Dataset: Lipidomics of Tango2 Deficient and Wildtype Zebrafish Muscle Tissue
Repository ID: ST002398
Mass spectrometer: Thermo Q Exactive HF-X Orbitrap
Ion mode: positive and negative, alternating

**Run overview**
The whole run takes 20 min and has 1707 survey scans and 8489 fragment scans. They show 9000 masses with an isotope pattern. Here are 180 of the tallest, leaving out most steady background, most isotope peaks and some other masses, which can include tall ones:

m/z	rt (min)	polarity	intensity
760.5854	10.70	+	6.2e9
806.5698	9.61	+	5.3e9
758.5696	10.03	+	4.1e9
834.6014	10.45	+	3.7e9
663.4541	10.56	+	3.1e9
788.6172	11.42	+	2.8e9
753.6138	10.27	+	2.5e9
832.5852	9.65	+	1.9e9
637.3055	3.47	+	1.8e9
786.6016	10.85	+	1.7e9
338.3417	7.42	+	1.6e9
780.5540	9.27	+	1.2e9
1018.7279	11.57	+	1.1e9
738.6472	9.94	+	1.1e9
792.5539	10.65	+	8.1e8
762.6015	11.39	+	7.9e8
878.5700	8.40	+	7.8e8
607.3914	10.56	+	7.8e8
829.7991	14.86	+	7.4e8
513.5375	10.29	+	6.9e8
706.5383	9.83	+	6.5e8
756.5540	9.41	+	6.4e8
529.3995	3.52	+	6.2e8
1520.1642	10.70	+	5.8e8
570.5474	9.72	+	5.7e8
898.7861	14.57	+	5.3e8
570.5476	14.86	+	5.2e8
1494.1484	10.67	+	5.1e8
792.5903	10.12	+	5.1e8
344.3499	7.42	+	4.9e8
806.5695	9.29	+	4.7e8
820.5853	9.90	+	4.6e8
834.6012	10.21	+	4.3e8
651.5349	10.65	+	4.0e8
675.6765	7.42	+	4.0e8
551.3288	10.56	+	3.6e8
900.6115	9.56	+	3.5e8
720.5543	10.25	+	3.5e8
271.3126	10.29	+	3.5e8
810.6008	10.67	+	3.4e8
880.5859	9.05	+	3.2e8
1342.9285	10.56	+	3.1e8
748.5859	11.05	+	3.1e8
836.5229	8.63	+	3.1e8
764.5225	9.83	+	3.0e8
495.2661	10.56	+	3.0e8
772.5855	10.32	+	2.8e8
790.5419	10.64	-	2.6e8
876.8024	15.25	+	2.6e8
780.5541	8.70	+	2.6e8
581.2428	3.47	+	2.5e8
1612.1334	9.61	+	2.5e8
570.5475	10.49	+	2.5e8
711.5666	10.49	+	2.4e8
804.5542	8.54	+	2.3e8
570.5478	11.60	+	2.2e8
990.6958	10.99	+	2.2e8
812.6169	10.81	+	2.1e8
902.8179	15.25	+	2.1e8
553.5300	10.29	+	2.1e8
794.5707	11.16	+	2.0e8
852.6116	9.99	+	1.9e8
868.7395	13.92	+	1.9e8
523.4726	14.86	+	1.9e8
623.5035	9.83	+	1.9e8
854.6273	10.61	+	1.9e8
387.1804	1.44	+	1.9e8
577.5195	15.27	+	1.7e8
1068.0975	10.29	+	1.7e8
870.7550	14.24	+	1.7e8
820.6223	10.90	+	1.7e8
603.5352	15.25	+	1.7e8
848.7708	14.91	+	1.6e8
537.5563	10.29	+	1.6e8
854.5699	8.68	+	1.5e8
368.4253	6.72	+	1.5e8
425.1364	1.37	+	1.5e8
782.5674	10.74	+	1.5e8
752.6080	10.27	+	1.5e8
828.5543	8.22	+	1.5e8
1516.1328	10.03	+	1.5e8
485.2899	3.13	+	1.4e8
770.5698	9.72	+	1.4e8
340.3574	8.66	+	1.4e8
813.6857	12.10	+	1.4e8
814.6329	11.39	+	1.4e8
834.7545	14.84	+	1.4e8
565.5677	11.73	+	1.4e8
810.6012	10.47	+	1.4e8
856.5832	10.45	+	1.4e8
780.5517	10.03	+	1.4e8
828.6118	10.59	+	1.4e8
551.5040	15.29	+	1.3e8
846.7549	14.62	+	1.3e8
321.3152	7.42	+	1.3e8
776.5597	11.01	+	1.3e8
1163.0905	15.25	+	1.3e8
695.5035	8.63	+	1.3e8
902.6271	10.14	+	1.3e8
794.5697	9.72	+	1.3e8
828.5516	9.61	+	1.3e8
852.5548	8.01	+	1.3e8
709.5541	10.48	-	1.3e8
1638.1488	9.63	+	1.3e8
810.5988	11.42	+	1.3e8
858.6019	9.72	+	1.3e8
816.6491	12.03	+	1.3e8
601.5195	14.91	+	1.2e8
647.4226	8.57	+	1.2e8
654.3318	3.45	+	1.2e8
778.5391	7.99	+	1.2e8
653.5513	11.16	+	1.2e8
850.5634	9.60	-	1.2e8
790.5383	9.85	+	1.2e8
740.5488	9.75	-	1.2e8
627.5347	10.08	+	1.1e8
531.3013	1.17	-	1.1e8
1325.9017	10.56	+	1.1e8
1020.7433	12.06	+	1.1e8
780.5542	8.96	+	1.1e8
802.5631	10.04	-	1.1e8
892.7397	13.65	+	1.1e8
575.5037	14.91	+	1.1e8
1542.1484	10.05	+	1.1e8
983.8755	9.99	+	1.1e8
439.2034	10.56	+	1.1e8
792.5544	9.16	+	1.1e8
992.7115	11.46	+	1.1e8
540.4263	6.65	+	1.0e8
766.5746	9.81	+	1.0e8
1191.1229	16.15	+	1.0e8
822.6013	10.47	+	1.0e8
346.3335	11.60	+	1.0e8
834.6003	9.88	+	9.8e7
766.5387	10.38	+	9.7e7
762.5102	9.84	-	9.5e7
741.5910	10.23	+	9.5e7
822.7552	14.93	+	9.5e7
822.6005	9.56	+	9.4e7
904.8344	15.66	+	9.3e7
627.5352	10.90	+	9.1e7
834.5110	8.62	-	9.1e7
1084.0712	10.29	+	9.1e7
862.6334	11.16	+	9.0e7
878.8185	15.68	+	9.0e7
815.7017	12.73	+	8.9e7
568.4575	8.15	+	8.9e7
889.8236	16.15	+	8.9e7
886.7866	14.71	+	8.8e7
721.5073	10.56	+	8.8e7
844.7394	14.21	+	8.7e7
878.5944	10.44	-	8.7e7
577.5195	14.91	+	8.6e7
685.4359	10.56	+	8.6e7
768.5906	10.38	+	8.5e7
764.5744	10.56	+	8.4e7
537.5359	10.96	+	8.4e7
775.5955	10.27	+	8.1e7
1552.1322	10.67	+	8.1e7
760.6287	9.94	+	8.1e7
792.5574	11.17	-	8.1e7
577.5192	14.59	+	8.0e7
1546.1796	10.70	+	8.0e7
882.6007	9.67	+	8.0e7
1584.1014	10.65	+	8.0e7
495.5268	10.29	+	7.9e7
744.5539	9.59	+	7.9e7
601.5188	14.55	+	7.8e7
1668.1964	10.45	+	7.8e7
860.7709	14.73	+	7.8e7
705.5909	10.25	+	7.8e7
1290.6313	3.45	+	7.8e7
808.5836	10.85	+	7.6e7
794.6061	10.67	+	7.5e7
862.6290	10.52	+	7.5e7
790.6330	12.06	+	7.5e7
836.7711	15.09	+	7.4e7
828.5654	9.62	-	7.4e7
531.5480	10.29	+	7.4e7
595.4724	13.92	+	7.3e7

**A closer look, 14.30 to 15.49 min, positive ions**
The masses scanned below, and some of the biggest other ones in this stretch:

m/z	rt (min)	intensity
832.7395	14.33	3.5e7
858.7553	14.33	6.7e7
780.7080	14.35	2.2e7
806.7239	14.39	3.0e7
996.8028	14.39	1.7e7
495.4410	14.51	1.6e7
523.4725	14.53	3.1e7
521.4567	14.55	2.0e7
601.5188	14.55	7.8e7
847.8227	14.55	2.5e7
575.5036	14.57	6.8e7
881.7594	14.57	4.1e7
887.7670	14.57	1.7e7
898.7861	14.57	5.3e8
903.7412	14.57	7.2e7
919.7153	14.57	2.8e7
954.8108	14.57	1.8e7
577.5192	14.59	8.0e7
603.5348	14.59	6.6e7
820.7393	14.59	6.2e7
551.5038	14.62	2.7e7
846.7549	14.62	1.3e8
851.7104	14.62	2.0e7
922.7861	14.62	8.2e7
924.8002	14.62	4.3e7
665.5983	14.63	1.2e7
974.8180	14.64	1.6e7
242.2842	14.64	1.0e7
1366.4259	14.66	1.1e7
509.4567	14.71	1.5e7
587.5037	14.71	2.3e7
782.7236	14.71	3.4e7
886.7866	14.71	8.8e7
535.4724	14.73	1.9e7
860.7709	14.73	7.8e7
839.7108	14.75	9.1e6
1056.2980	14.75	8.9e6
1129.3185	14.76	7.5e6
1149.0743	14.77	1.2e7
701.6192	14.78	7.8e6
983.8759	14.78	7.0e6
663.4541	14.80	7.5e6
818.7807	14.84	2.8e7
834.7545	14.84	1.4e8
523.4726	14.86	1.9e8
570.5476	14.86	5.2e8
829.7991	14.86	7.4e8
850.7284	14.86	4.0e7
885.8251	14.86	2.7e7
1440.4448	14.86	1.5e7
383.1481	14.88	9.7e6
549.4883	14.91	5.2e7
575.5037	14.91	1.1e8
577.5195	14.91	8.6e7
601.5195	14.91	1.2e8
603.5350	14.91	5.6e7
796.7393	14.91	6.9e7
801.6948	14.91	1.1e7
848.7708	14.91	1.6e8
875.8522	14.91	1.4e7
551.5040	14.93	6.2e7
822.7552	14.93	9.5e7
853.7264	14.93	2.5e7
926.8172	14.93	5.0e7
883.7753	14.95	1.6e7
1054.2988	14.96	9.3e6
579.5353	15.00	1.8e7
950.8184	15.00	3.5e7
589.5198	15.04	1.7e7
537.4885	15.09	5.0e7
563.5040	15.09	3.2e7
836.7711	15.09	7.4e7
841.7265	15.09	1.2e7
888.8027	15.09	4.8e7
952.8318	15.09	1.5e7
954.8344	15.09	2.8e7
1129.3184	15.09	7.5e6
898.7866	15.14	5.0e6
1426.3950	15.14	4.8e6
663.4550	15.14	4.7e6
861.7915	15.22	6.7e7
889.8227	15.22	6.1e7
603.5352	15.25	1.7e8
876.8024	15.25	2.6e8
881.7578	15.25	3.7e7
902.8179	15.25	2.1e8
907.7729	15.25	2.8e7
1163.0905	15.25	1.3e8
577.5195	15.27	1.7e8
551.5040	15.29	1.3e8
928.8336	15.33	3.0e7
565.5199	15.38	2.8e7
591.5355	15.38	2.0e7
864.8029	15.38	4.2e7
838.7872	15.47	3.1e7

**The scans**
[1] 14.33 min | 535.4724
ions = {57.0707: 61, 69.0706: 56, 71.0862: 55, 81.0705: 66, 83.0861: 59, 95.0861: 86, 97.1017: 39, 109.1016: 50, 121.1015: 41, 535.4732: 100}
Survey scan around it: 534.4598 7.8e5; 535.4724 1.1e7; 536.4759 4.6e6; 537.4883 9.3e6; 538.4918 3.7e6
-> Composition C34H63O4+; not identified further. Class: Glycerolipids.
Annotated peaks:
- m/z 535.4732 precursor
- m/z 121.1015 C9H13+
- m/z 109.1016 C8H13+
- m/z 97.1017 C7H13+
- m/z 95.0861 C7H11+
- m/z 83.0861 C6H11+
- m/z 81.0705 C6H9+
- m/z 71.0862 C5H11+
- m/z 69.0706 C5H9+
- m/z 57.0707 C4H9+

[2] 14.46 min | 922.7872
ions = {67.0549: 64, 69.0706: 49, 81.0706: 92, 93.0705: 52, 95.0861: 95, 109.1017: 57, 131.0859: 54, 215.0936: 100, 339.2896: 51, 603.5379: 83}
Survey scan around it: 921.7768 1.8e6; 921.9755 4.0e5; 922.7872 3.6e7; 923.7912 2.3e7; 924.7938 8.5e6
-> Level 3: TG 56:7 | C59H100O6 | [M+NH4]+. Only the total of carbons and double bonds is known.
Annotated peaks:
- m/z 603.5379 C39H71O4+
- m/z 339.2896 C21H39O3+
- m/z 131.0859 C10H11+
- m/z 109.1017 C8H13+
- m/z 95.0861 C7H11+
- m/z 93.0705 C7H9+
- m/z 81.0706 C6H9+
- m/z 69.0706 C5H9+
- m/z 67.0549 C5H7+

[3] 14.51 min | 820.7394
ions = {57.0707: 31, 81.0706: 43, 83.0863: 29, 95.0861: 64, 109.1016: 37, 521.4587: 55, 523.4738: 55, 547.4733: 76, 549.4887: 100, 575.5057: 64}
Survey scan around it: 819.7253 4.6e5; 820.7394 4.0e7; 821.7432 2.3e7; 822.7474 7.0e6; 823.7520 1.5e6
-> Level 3: TG 48:2 | C51H94O6 | [M+NH4]+.
Annotated peaks:
- m/z 575.5057 C37H67O4+
- m/z 549.4887 C35H65O4+
- m/z 547.4733 C35H63O4+
- m/z 523.4738 C33H63O4+
- m/z 521.4587 C33H61O4+
- m/z 109.1016 C8H13+
- m/z 95.0861 C7H11+
- m/z 83.0863 C6H11+
- m/z 81.0706 C6H9+
- m/z 57.0707 C4H9+

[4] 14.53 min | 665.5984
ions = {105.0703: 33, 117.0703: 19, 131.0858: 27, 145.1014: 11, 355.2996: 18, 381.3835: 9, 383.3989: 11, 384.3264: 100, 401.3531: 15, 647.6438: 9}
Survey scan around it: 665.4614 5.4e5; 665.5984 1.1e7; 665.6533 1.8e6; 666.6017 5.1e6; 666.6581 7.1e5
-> Tentative composition C44H77N2O2+.
Chance of each structure for C44H76N2O2 [M+H]+:
- CCCCCCCCC=CCCCCCCCC(=O)NCc1cccc(CNC(=O)CCCCCCCC=CCCCCCCCC)c1: 8%
- CCCCCCCCC=CCCCCCCCC(=O)NCc1ccc(CNC(=O)CCCCCCCC=CCCCCCCCC)cc1: 5%
- other: 87%
Annotated peaks:
- m/z 401.3531 C26H45N2O+
- m/z 384.3264 C26H42NO+
- m/z 145.1014 C11H13+
- m/z 131.0858 C10H11+
- m/z 117.0703 C9H9+
- m/z 105.0703 C8H9+

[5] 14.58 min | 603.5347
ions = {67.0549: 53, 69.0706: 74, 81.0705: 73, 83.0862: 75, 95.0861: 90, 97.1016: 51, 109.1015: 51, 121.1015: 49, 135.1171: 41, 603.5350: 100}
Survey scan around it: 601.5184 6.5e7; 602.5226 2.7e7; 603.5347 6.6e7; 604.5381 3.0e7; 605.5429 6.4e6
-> Composition C39H71O4+; not identified further. Class: Glycerolipids.
Annotated peaks:
- m/z 603.5350 precursor
- m/z 135.1171 C10H15+
- m/z 121.1015 C9H13+
- m/z 109.1015 C8H13+
- m/z 97.1016 C7H13+
- m/z 95.0861 C7H11+
- m/z 83.0862 C6H11+
- m/z 81.0705 C6H9+
- m/z 69.0706 C5H9+
- m/z 67.0549 C5H7+

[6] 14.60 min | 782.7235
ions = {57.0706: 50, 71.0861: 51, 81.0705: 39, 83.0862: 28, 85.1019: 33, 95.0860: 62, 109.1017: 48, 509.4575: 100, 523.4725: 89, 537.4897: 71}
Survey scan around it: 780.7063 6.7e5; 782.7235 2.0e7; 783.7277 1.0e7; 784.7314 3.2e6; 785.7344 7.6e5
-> Level 3: TG 45:0 | C48H92O6 | [M+NH4]+.
Annotated peaks:
- m/z 537.4897 C34H65O4+
- m/z 523.4725 C33H63O4+
- m/z 509.4575 C32H61O4+
- m/z 109.1017 C8H13+
- m/z 95.0860 C7H11+
- m/z 85.1019 C6H13+
- m/z 83.0862 C6H11+
- m/z 81.0705 C6H9+
- m/z 71.0861 C5H11+
- m/z 57.0706 C4H9+

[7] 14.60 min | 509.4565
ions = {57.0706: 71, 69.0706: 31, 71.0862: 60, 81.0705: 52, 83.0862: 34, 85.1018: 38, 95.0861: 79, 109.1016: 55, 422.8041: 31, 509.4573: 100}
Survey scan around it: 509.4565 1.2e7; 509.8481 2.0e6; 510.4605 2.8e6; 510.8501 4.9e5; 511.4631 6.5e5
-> Appears at about the same time as scan 6, which has this ion among its fragments, so it may be a piece broken off in the ion source. Going by this scan only: Tentative composition C32H61O4+.
Annotated peaks:
- m/z 509.4573 precursor
- m/z 109.1016 C8H13+
- m/z 95.0861 C7H11+
- m/z 85.1018 C6H13+
- m/z 83.0862 C6H11+
- m/z 81.0705 C6H9+
- m/z 71.0862 C5H11+
- m/z 69.0706 C5H9+
- m/z 57.0706 C4H9+

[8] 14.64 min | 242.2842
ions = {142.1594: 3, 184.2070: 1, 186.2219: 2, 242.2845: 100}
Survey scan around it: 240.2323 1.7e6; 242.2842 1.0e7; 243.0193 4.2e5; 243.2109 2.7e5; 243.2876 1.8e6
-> Likely Tetrabutylammonium, CCCC[N+](CCCC)(CCCC)CCCC or a close isomer (C16H36N, [M]+). Class: Organonitrogen compounds.
Chance of each structure for C16H36N [M]+:
- Tetrabutylammonium, CCCC[N+](CCCC)(CCCC)CCCC: 48%
- other: 52%
Annotated peaks:
- m/z 242.2845 precursor
- m/z 186.2219 C12H28N+
- m/z 184.2070 C12H26N+
- m/z 142.1594 C9H20N+

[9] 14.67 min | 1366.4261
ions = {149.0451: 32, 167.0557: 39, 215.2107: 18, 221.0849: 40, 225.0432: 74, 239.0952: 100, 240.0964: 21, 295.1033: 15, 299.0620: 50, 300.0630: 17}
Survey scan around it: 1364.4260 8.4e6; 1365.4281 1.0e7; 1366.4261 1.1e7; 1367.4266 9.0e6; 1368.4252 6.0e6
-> Likely siloxane background ion.

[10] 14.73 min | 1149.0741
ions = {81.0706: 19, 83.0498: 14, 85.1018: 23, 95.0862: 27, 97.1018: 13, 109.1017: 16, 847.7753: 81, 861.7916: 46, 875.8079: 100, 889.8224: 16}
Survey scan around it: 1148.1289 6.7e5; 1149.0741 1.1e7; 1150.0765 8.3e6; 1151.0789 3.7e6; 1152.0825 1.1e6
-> Tentative composition C72H142NO8+.
Chance of each structure for C72H138O8 [M+NH4]+:
- CCCCCCCCCCCCCCCCCCCCCC(=O)OC(CO)C1OCC(OC(=O)CCCCCCCCCCCCCCCCCCCCC)C1OC(=O)CCCCCCCCCCCCCCCCCCCCC: 15%
- CCCCCCCCCCCC(=O)OC(CCCCCCCC)CCCCCCCCC(=O)OCCCCCCCCCCCCOC(=O)CCCCCCCC(CCCCCCCCC)OC(=O)CCCCCCCCCCC: 6%
- CCCCCCCCCCCCCCCCCC(=O)OC(=O)CCCCCCCCCCC(CCCCCC)OC(=O)CCCCCCCCCCC(CCCCCC)OC(=O)CCCCCCCCCCC(O)CCCCCC: 3%
- other: 76%
Annotated peaks:
- m/z 889.8224 C57H109O6+
- m/z 875.8079 C56H107O6+
- m/z 861.7916 C55H105O6+
- m/z 847.7753 C54H103O6+
- m/z 109.1017 C8H13+
- m/z 97.1018 C7H13+
- m/z 95.0862 C7H11+
- m/z 85.1018 C6H13+
- m/z 83.0498 C5H7O+
- m/z 81.0706 C6H9+

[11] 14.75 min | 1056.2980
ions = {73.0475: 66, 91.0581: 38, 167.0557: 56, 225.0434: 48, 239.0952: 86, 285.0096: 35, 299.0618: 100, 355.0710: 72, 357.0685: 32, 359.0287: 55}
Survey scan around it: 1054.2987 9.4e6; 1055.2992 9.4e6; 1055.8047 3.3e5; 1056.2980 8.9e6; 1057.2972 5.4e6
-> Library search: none. No formula scored well.

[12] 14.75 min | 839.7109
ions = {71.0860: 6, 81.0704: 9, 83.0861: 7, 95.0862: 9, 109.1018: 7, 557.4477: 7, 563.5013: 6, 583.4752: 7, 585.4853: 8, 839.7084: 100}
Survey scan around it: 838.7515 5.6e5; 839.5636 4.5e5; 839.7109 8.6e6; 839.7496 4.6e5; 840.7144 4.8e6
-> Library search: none. No formula scored well. Fragments with one fitting formula: 109.1018 C8H13+, 95.0862 C7H11+, 83.0861 C6H11+, 81.0704 C6H9+, 71.0860 C5H11+.

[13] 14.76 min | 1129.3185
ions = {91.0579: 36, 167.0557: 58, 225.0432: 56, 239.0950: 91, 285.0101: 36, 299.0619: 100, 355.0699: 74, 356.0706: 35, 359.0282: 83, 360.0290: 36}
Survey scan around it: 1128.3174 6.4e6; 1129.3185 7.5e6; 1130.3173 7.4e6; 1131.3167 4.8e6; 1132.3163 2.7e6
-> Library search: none. No formula scored well.

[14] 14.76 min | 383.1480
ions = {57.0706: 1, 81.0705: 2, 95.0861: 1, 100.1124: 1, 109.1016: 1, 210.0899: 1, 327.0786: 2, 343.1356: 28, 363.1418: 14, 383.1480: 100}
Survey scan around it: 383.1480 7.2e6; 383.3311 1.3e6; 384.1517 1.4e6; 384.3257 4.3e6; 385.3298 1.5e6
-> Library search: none. No formula scored well. Mass differences fit HF to 363.1418. Fragments with one fitting formula: 81.0705 C6H9+.

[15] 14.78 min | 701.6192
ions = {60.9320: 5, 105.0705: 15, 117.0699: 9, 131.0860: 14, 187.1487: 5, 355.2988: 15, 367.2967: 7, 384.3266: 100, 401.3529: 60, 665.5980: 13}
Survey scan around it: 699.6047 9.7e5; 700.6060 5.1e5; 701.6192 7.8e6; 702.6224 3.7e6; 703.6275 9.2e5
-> Tentative composition C44H81N2O4+. Class: Fatty Acyls.
Chance of each structure for C44H80N2O4 [M+H]+:
- CCCCCCC(O)CCCCCCCCCCC(=O)NCc1cccc(CNC(=O)CCCCCCCCCCC(O)CCCCCC)c1: 33%
- other: 67%
Annotated peaks:
- m/z 401.3529 C26H45N2O+
- m/z 384.3266 C26H42NO+
- m/z 367.2967 C21H39N2O3+
- m/z 187.1487 C14H19+
- m/z 131.0860 C10H11+
- m/z 117.0699 C9H9+
- m/z 105.0705 C8H9+

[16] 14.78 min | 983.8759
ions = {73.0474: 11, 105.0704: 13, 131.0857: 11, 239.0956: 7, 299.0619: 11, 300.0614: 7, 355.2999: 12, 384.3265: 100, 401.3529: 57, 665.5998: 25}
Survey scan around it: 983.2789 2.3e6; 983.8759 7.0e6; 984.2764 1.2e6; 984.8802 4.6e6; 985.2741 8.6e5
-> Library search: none. No formula scored well. Fragments with one fitting formula: 131.0857 C10H11+, 105.0704 C8H9+.

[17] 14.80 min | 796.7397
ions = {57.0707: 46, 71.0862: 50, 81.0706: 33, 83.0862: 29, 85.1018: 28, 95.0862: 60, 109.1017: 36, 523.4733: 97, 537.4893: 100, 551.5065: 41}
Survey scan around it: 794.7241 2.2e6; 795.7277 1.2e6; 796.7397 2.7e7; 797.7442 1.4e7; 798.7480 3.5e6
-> Lipid: TG 46:0 (C49H94O6, [M+NH4]+).
Annotated peaks:
- m/z 551.5065 C35H67O4+
- m/z 537.4893 C34H65O4+
- m/z 523.4733 C33H63O4+
- m/z 109.1017 C8H13+
- m/z 95.0862 C7H11+
- m/z 85.1018 C6H13+
- m/z 83.0862 C6H11+
- m/z 81.0706 C6H9+
- m/z 71.0862 C5H11+
- m/z 57.0707 C4H9+

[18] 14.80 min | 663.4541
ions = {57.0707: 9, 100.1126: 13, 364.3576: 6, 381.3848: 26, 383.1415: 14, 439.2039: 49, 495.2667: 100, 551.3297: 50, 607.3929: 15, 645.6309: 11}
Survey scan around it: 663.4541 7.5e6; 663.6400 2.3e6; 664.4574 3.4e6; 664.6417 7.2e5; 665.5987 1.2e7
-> Likely Tris(2,4-di-tert-butylphenyl)phosphate, CC(C)(C)c1ccc(OP(=O)(Oc2ccc(C(C)(C)C)cc2C(C)(C)C)Oc2ccc(C(C)(C)C)cc2C(C)(C)C)c(C(C)(C)C)c1 or a close isomer (C42H63O4P, [M+H]+). Class: Organic phosphoric acids and derivatives.
Chance of each structure for C42H63O4P [M+H]+:
- Tris(2,4-di-tert-butylphenyl)phosphate, CC(C)(C)c1ccc(OP(=O)(Oc2ccc(C(C)(C)C)cc2C(C)(C)C)Oc2ccc(C(C)(C)C)cc2C(C)(C)C)c(C(C)(C)C)c1: 41%
- tris(3,5-ditert-butylphenyl) phosphate, CC(C)(C)c1cc(OP(=O)(Oc2cc(C(C)(C)C)cc(C(C)(C)C)c2)Oc2cc(C(C)(C)C)cc(C(C)(C)C)c2)cc(C(C)(C)C)c1: 3%
- other: 56%
Annotated peaks:
- m/z 607.3929 C38H56O4P+
- m/z 551.3297 C34H48O4P+
- m/z 495.2667 C30H40O4P+
- m/z 439.2039 C26H32O4P+
- m/z 383.1415 C22H24O4P+
- m/z 57.0707 C4H9+

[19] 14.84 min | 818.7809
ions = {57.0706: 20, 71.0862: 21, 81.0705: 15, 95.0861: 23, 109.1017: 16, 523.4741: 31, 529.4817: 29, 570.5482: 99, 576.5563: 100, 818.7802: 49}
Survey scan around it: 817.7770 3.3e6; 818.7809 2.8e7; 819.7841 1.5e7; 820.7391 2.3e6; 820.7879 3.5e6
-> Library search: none. No formula scored well. Fragments with one fitting formula: 109.1017 C8H13+, 95.0861 C7H11+, 81.0705 C6H9+, 71.0862 C5H11+, 57.0706 C4H9+.

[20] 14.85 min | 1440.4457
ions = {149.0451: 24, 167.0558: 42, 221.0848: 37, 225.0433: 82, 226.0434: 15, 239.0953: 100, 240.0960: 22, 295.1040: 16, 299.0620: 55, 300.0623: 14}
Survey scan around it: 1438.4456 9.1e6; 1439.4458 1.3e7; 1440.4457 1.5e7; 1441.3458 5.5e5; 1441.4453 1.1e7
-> Likely siloxane background ion.

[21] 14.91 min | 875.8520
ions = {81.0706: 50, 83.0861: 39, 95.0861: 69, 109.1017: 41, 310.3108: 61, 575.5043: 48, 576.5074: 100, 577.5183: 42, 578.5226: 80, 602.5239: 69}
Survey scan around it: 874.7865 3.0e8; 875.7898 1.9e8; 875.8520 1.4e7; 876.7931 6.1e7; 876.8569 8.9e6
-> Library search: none. No formula scored well. Fragments with one fitting formula: 109.1017 C8H13+, 95.0861 C7H11+, 83.0861 C6H11+, 81.0706 C6H9+. The spectrum may be mixed.

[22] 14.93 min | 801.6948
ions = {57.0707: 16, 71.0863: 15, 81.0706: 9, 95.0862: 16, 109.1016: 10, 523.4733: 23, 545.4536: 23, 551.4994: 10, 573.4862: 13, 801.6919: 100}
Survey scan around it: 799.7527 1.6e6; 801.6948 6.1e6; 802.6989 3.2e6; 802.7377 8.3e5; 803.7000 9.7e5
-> Appears at about the same time as scan 17, and together they fit one molecule, C49H94O6, as [M+NH4]+ there and [M+Na]+ here. Without that clue: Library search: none. No formula scored well. Fragments with one fitting formula: 109.1016 C8H13+, 95.0862 C7H11+, 81.0706 C6H9+, 71.0863 C5H11+, 57.0707 C4H9+.

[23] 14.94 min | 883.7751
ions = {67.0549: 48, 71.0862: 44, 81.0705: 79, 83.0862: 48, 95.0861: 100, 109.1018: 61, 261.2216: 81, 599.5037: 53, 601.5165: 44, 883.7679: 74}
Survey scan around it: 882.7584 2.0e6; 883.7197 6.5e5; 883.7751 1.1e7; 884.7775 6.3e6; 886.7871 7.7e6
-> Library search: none. No formula scored well. Fragments with one fitting formula: 109.1018 C8H13+, 95.0861 C7H11+, 83.0862 C6H11+, 81.0705 C6H9+, 71.0862 C5H11+, 67.0549 C5H7+.

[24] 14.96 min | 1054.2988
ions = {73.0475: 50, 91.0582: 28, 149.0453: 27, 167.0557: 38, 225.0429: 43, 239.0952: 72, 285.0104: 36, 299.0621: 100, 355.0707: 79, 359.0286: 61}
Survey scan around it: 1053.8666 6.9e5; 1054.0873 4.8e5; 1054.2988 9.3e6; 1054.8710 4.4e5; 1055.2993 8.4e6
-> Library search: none. No formula scored well. Fragments with one fitting formula: 149.0453 C5H9O5+.

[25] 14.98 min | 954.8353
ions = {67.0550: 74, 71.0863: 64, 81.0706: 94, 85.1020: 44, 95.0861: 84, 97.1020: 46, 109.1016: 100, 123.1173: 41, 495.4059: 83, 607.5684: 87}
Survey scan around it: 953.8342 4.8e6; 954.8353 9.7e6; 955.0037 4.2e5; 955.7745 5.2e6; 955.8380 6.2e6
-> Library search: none. No formula scored well. Fragments with one fitting formula: 123.1173 C9H15+, 109.1016 C8H13+, 97.1020 C7H13+, 95.0861 C7H11+, 85.1020 C6H13+, 81.0706 C6H9+, 71.0863 C5H11+, 67.0550 C5H7+.

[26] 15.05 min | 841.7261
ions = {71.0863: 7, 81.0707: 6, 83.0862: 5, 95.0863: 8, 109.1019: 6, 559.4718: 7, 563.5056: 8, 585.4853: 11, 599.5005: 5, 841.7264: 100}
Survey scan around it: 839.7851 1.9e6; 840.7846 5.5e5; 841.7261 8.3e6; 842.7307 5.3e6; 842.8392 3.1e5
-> Composition C52H98NaO6+; not identified further. Class: Glycerolipids.
Annotated peaks:
- m/z 841.7264 precursor
- m/z 559.4718 C34H64NaO4+
- m/z 109.1019 C8H13+
- m/z 95.0863 C7H11+
- m/z 83.0862 C6H11+
- m/z 81.0707 C6H9+
- m/z 71.0863 C5H11+

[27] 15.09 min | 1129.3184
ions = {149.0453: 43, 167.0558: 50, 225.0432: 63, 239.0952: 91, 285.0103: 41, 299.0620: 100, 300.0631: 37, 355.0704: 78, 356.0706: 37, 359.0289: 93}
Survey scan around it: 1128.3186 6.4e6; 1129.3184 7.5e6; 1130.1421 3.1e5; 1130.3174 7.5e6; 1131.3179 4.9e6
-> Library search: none. No formula scored well. Fragments with one fitting formula: 149.0453 C5H9O5+.

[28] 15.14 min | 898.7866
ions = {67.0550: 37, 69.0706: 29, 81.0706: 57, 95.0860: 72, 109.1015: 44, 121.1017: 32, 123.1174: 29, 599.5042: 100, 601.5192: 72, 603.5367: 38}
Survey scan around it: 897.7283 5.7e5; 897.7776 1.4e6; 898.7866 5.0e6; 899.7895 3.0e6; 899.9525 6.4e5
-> Level 3: TG 54:5 | C57H100O6 | [M+NH4]+. Sum composition; the individual chains are not resolved.
Annotated peaks:
- m/z 603.5367 C39H71O4+
- m/z 601.5192 C39H69O4+
- m/z 599.5042 C39H67O4+
- m/z 123.1174 C9H15+
- m/z 121.1017 C9H13+
- m/z 109.1015 C8H13+
- m/z 95.0860 C7H11+
- m/z 81.0706 C6H9+
- m/z 69.0706 C5H9+
- m/z 67.0550 C5H7+

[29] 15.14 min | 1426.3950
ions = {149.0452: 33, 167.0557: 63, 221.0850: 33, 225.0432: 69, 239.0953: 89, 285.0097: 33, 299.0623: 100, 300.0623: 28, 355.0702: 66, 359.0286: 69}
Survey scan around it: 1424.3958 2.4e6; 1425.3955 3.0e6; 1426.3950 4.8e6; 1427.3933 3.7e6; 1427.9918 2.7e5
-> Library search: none. No formula scored well. Fragments with one fitting formula: 149.0452 C5H9O5+.

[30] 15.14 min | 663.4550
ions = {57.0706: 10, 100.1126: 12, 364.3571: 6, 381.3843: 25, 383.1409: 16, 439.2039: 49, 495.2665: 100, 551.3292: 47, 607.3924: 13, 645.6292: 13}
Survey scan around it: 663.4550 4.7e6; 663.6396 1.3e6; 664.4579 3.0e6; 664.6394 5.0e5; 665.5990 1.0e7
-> Likely Tris(2,4-di-tert-butylphenyl)phosphate, CC(C)(C)c1ccc(OP(=O)(Oc2ccc(C(C)(C)C)cc2C(C)(C)C)Oc2ccc(C(C)(C)C)cc2C(C)(C)C)c(C(C)(C)C)c1 or a close isomer (C42H63O4P, [M+H]+). Class: Organic phosphoric acids and derivatives.
Chance of each structure for C42H63O4P [M+H]+:
- Tris(2,4-di-tert-butylphenyl)phosphate, CC(C)(C)c1ccc(OP(=O)(Oc2ccc(C(C)(C)C)cc2C(C)(C)C)Oc2ccc(C(C)(C)C)cc2C(C)(C)C)c(C(C)(C)C)c1: 41%
- tris(3,5-ditert-butylphenyl) phosphate, CC(C)(C)c1cc(OP(=O)(Oc2cc(C(C)(C)C)cc(C(C)(C)C)c2)Oc2cc(C(C)(C)C)cc(C(C)(C)C)c2)cc(C(C)(C)C)c1: 3%
- other: 56%
Annotated peaks:
- m/z 607.3924 C38H56O4P+
- m/z 551.3292 C34H48O4P+
- m/z 495.2665 C30H40O4P+
- m/z 439.2039 C26H32O4P+
- m/z 383.1409 C22H24O4P+
- m/z 57.0706 C4H9+

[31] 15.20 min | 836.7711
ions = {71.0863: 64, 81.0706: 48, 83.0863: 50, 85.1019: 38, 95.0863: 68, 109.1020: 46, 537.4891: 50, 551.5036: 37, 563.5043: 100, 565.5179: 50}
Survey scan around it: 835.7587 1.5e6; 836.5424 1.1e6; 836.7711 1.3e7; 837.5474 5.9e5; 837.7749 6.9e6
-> Level 3: TG 49:1 | C52H98O6 | [M+NH4]+.
Annotated peaks:
- m/z 563.5043 C36H67O4+
- m/z 551.5036 C35H67O4+
- m/z 537.4891 C34H65O4+
- m/z 109.1020 C8H13+
- m/z 95.0863 C7H11+
- m/z 85.1019 C6H13+
- m/z 83.0863 C6H11+
- m/z 81.0706 C6H9+
- m/z 71.0863 C5H11+

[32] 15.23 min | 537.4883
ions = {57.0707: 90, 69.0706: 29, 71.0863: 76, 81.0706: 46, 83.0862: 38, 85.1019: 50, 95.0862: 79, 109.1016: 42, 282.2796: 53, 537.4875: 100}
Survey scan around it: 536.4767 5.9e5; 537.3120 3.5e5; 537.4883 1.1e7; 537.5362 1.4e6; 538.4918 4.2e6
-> Comes out with scan 31, which has this ion among its fragments, so it may be a piece formed before the scan. Without that clue: Composition C34H65O4+; not identified further. Class: Glycerolipids.
Annotated peaks:
- m/z 537.4875 precursor
- m/z 109.1016 C8H13+
- m/z 95.0862 C7H11+
- m/z 85.1019 C6H13+
- m/z 83.0862 C6H11+
- m/z 81.0706 C6H9+
- m/z 71.0863 C5H11+
- m/z 69.0706 C5H9+
- m/z 57.0707 C4H9+

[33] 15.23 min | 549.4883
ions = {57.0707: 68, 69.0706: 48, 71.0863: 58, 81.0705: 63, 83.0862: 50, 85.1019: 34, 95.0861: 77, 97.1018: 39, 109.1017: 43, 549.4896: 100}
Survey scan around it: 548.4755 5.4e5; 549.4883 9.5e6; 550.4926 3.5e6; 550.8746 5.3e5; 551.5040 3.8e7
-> Composition C35H65O4+; not identified further. Class: Glycerolipids.
Annotated peaks:
- m/z 549.4896 precursor
- m/z 109.1017 C8H13+
- m/z 97.1018 C7H13+
- m/z 95.0861 C7H11+
- m/z 85.1019 C6H13+
- m/z 83.0862 C6H11+
- m/z 81.0705 C6H9+
- m/z 71.0863 C5H11+
- m/z 69.0706 C5H9+
- m/z 57.0707 C4H9+

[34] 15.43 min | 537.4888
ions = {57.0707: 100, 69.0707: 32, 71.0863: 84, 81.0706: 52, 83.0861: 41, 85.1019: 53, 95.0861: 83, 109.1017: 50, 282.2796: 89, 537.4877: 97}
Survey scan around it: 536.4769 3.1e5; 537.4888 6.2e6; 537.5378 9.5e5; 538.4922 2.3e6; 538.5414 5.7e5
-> This mass peaks at the same time as that of scan 31, which has this ion among its fragments, so it may be a piece broken off in the ion source. Without that clue: Tentative composition C34H65O4+.
Annotated peaks:
- m/z 537.4877 precursor
- m/z 109.1017 C8H13+
- m/z 95.0861 C7H11+
- m/z 85.1019 C6H13+
- m/z 83.0861 C6H11+
- m/z 81.0706 C6H9+
- m/z 71.0863 C5H11+
- m/z 69.0707 C5H9+
- m/z 57.0707 C4H9+

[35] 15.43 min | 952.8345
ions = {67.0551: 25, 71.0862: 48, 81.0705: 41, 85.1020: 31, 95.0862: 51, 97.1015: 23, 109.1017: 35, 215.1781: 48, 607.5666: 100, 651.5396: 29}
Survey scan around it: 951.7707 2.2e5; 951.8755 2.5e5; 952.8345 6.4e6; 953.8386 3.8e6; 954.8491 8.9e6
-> triacylglycerol; TG 58:6; C61H106O6; [M+NH4]+.
Annotated peaks:
- m/z 651.5396 C43H71O4+
- m/z 607.5666 C39H75O4+
- m/z 109.1017 C8H13+
- m/z 97.1015 C7H13+
- m/z 95.0862 C7H11+
- m/z 85.1020 C6H13+
- m/z 81.0705 C6H9+
- m/z 71.0862 C5H11+
- m/z 67.0551 C5H7+

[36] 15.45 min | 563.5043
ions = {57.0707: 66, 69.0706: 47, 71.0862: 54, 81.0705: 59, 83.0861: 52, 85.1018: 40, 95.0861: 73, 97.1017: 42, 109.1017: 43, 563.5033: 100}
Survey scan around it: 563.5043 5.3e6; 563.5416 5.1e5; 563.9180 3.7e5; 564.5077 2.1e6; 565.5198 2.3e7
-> This mass peaks at the same time as that of scan 31, which has this ion among its fragments, so it may be a piece broken off in the ion source. Without that clue: Composition C36H67O4+; not identified further. Class: Glycerolipids.
Annotated peaks:
- m/z 563.5033 precursor
- m/z 109.1017 C8H13+
- m/z 97.1017 C7H13+
- m/z 95.0861 C7H11+
- m/z 85.1018 C6H13+
- m/z 83.0861 C6H11+
- m/z 81.0705 C6H9+
- m/z 71.0862 C5H11+
- m/z 69.0706 C5H9+
- m/z 57.0707 C4H9+

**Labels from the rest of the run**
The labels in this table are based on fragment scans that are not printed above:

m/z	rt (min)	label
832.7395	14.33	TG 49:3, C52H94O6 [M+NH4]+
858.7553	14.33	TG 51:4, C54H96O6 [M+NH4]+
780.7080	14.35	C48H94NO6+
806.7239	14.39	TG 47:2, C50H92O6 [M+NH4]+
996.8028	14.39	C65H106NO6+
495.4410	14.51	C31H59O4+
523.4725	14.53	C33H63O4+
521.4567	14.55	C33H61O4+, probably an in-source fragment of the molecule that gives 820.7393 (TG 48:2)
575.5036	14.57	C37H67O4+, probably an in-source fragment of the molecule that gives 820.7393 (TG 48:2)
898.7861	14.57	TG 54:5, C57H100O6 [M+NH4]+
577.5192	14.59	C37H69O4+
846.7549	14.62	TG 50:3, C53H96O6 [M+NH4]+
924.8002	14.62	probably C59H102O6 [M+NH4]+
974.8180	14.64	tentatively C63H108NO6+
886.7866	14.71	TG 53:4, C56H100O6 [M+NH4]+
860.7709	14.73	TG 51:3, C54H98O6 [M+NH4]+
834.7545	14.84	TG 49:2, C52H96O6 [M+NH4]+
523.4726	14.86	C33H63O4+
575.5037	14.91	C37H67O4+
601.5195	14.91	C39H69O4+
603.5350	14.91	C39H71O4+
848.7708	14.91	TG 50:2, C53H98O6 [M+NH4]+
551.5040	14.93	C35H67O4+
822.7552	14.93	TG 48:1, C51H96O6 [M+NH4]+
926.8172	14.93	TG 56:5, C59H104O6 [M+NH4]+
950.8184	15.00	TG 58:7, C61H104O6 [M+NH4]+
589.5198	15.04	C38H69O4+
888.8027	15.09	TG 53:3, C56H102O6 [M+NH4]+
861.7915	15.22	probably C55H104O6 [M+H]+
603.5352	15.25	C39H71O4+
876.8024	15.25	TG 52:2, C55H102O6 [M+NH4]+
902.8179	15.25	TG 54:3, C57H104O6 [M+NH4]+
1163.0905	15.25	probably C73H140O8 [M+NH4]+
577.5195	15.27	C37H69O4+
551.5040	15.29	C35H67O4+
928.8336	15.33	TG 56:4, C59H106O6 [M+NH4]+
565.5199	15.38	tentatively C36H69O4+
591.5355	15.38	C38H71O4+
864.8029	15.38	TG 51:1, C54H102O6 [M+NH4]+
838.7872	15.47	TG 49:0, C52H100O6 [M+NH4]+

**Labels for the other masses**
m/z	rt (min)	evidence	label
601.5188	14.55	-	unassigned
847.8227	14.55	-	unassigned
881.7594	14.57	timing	probably [M+H]+ of the molecule that gives 898.7861 (TG 54:5)
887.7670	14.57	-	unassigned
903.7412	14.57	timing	probably [M+Na]+ of the molecule that gives 898.7861 (TG 54:5)
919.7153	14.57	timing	probably [M+K]+ of the molecule that gives 898.7861 (TG 54:5)
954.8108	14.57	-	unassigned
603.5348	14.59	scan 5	C39H71O4+
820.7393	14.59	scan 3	TG 48:2, C51H94O6 [M+NH4]+
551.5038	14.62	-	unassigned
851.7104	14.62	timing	probably [M+Na]+ of the molecule that gives 846.7549 (TG 50:3)
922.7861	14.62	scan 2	TG 56:7, C59H100O6 [M+NH4]+
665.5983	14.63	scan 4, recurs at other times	tentatively C44H77N2O2+ (perhaps background, or a peak's tail)
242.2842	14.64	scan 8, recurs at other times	likely Tetrabutylammonium or an isomer, C16H36N [M]+, usually a lab contaminant (perhaps background, or a peak's tail)
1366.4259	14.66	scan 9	probably a siloxane background ion
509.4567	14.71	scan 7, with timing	C32H61O4+, probably an in-source fragment of the molecule that gives 782.7236 (TG 45:0)
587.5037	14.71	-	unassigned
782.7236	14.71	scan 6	TG 45:0, C48H92O6 [M+NH4]+
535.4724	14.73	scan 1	C34H63O4+
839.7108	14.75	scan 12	unassigned
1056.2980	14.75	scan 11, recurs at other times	unassigned (perhaps background, or a peak's tail)
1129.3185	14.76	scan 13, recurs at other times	unassigned (perhaps background, or a peak's tail)
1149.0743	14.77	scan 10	tentatively C72H142NO8+
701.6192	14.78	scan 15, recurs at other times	tentatively C44H81N2O4+ (perhaps background, or a peak's tail)
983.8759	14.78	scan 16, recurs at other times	unassigned (perhaps background, or a peak's tail)
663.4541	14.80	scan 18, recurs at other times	likely Tris(2,4-di-tert-butylphenyl)phosphate or an isomer, C42H63O4P [M+H]+, usually a lab contaminant (perhaps background, or a peak's tail)
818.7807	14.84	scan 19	unassigned
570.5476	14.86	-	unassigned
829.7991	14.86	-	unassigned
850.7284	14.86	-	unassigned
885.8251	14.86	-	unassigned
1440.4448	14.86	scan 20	probably a siloxane background ion
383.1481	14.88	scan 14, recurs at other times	unassigned (perhaps background, or a peak's tail)
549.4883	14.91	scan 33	C35H65O4+
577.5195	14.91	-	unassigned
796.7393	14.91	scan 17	TG 46:0, C49H94O6 [M+NH4]+
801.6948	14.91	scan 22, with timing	probably [M+Na]+ of the molecule that gives 796.7393 (TG 46:0)
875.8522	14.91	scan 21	unassigned
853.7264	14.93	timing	probably [M+Na]+ of the molecule that gives 848.7708 (TG 50:2)
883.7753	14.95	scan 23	unassigned
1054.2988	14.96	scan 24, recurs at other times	unassigned (perhaps background, or a peak's tail)
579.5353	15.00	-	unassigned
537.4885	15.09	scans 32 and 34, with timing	C34H65O4+, probably an in-source fragment of the molecule that gives 836.7711 (TG 49:1)
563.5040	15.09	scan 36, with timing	C36H67O4+, probably an in-source fragment of the molecule that gives 836.7711 (TG 49:1)
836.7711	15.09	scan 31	TG 49:1, C52H98O6 [M+NH4]+
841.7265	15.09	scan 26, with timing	probably [M+Na]+ of the molecule that gives 836.7711 (TG 49:1)
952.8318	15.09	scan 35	TG 58:6, C61H106O6 [M+NH4]+
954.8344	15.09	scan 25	unassigned
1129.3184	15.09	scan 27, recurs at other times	unassigned (perhaps background, or a peak's tail)
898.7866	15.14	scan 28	TG 54:5, C57H100O6 [M+NH4]+
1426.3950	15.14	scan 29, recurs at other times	unassigned (perhaps background, or a peak's tail)
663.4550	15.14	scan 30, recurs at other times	likely Tris(2,4-di-tert-butylphenyl)phosphate or an isomer, C42H63O4P [M+H]+, usually a lab contaminant (perhaps background, or a peak's tail)
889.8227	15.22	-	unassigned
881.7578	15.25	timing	probably [M+Na]+ of the molecule that gives 876.8024 (TG 52:2)
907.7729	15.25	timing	probably [M+Na]+ of the molecule that gives 902.8179 (TG 54:3)

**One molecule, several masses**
- At 14.57 min, 4 masses probably come from one molecule, TG 54:5 (C57H100O6): 898.7861 [M+NH4]+, 881.7594 [M+H]+, 903.7412 [M+Na]+ and 919.7153 [M+K]+.
- At 14.59 min, 3 masses probably come from one molecule, TG 48:2 (C51H94O6): 820.7393 [M+NH4]+, 521.4567 fragment and 575.5036 fragment.
- At 14.62 min, 2 masses probably come from one molecule, TG 50:3 (C53H96O6): 846.7549 [M+NH4]+ and 851.7104 [M+Na]+.
- At 14.71 min, 2 masses probably come from one molecule, TG 45:0 (C48H92O6): 782.7236 [M+NH4]+ and 509.4567 fragment.
- At 14.91 min, 2 masses probably come from one molecule, TG 46:0 (C49H94O6): 796.7393 [M+NH4]+ and 801.6948 [M+Na]+.
- At 14.91 min, 2 masses probably come from one molecule, TG 50:2 (C53H98O6): 848.7708 [M+NH4]+ and 853.7264 [M+Na]+.
- At 15.09 min, 4 masses probably come from one molecule, TG 49:1 (C52H98O6): 836.7711 [M+NH4]+, 841.7265 [M+Na]+, 537.4885 fragment and 563.5040 fragment.
- At 15.25 min, 2 masses probably come from one molecule, TG 52:2 (C55H102O6): 876.8024 [M+NH4]+ and 881.7578 [M+Na]+.
- At 15.25 min, 2 masses probably come from one molecule, TG 54:3 (C57H104O6): 902.8179 [M+NH4]+ and 907.7729 [M+Na]+.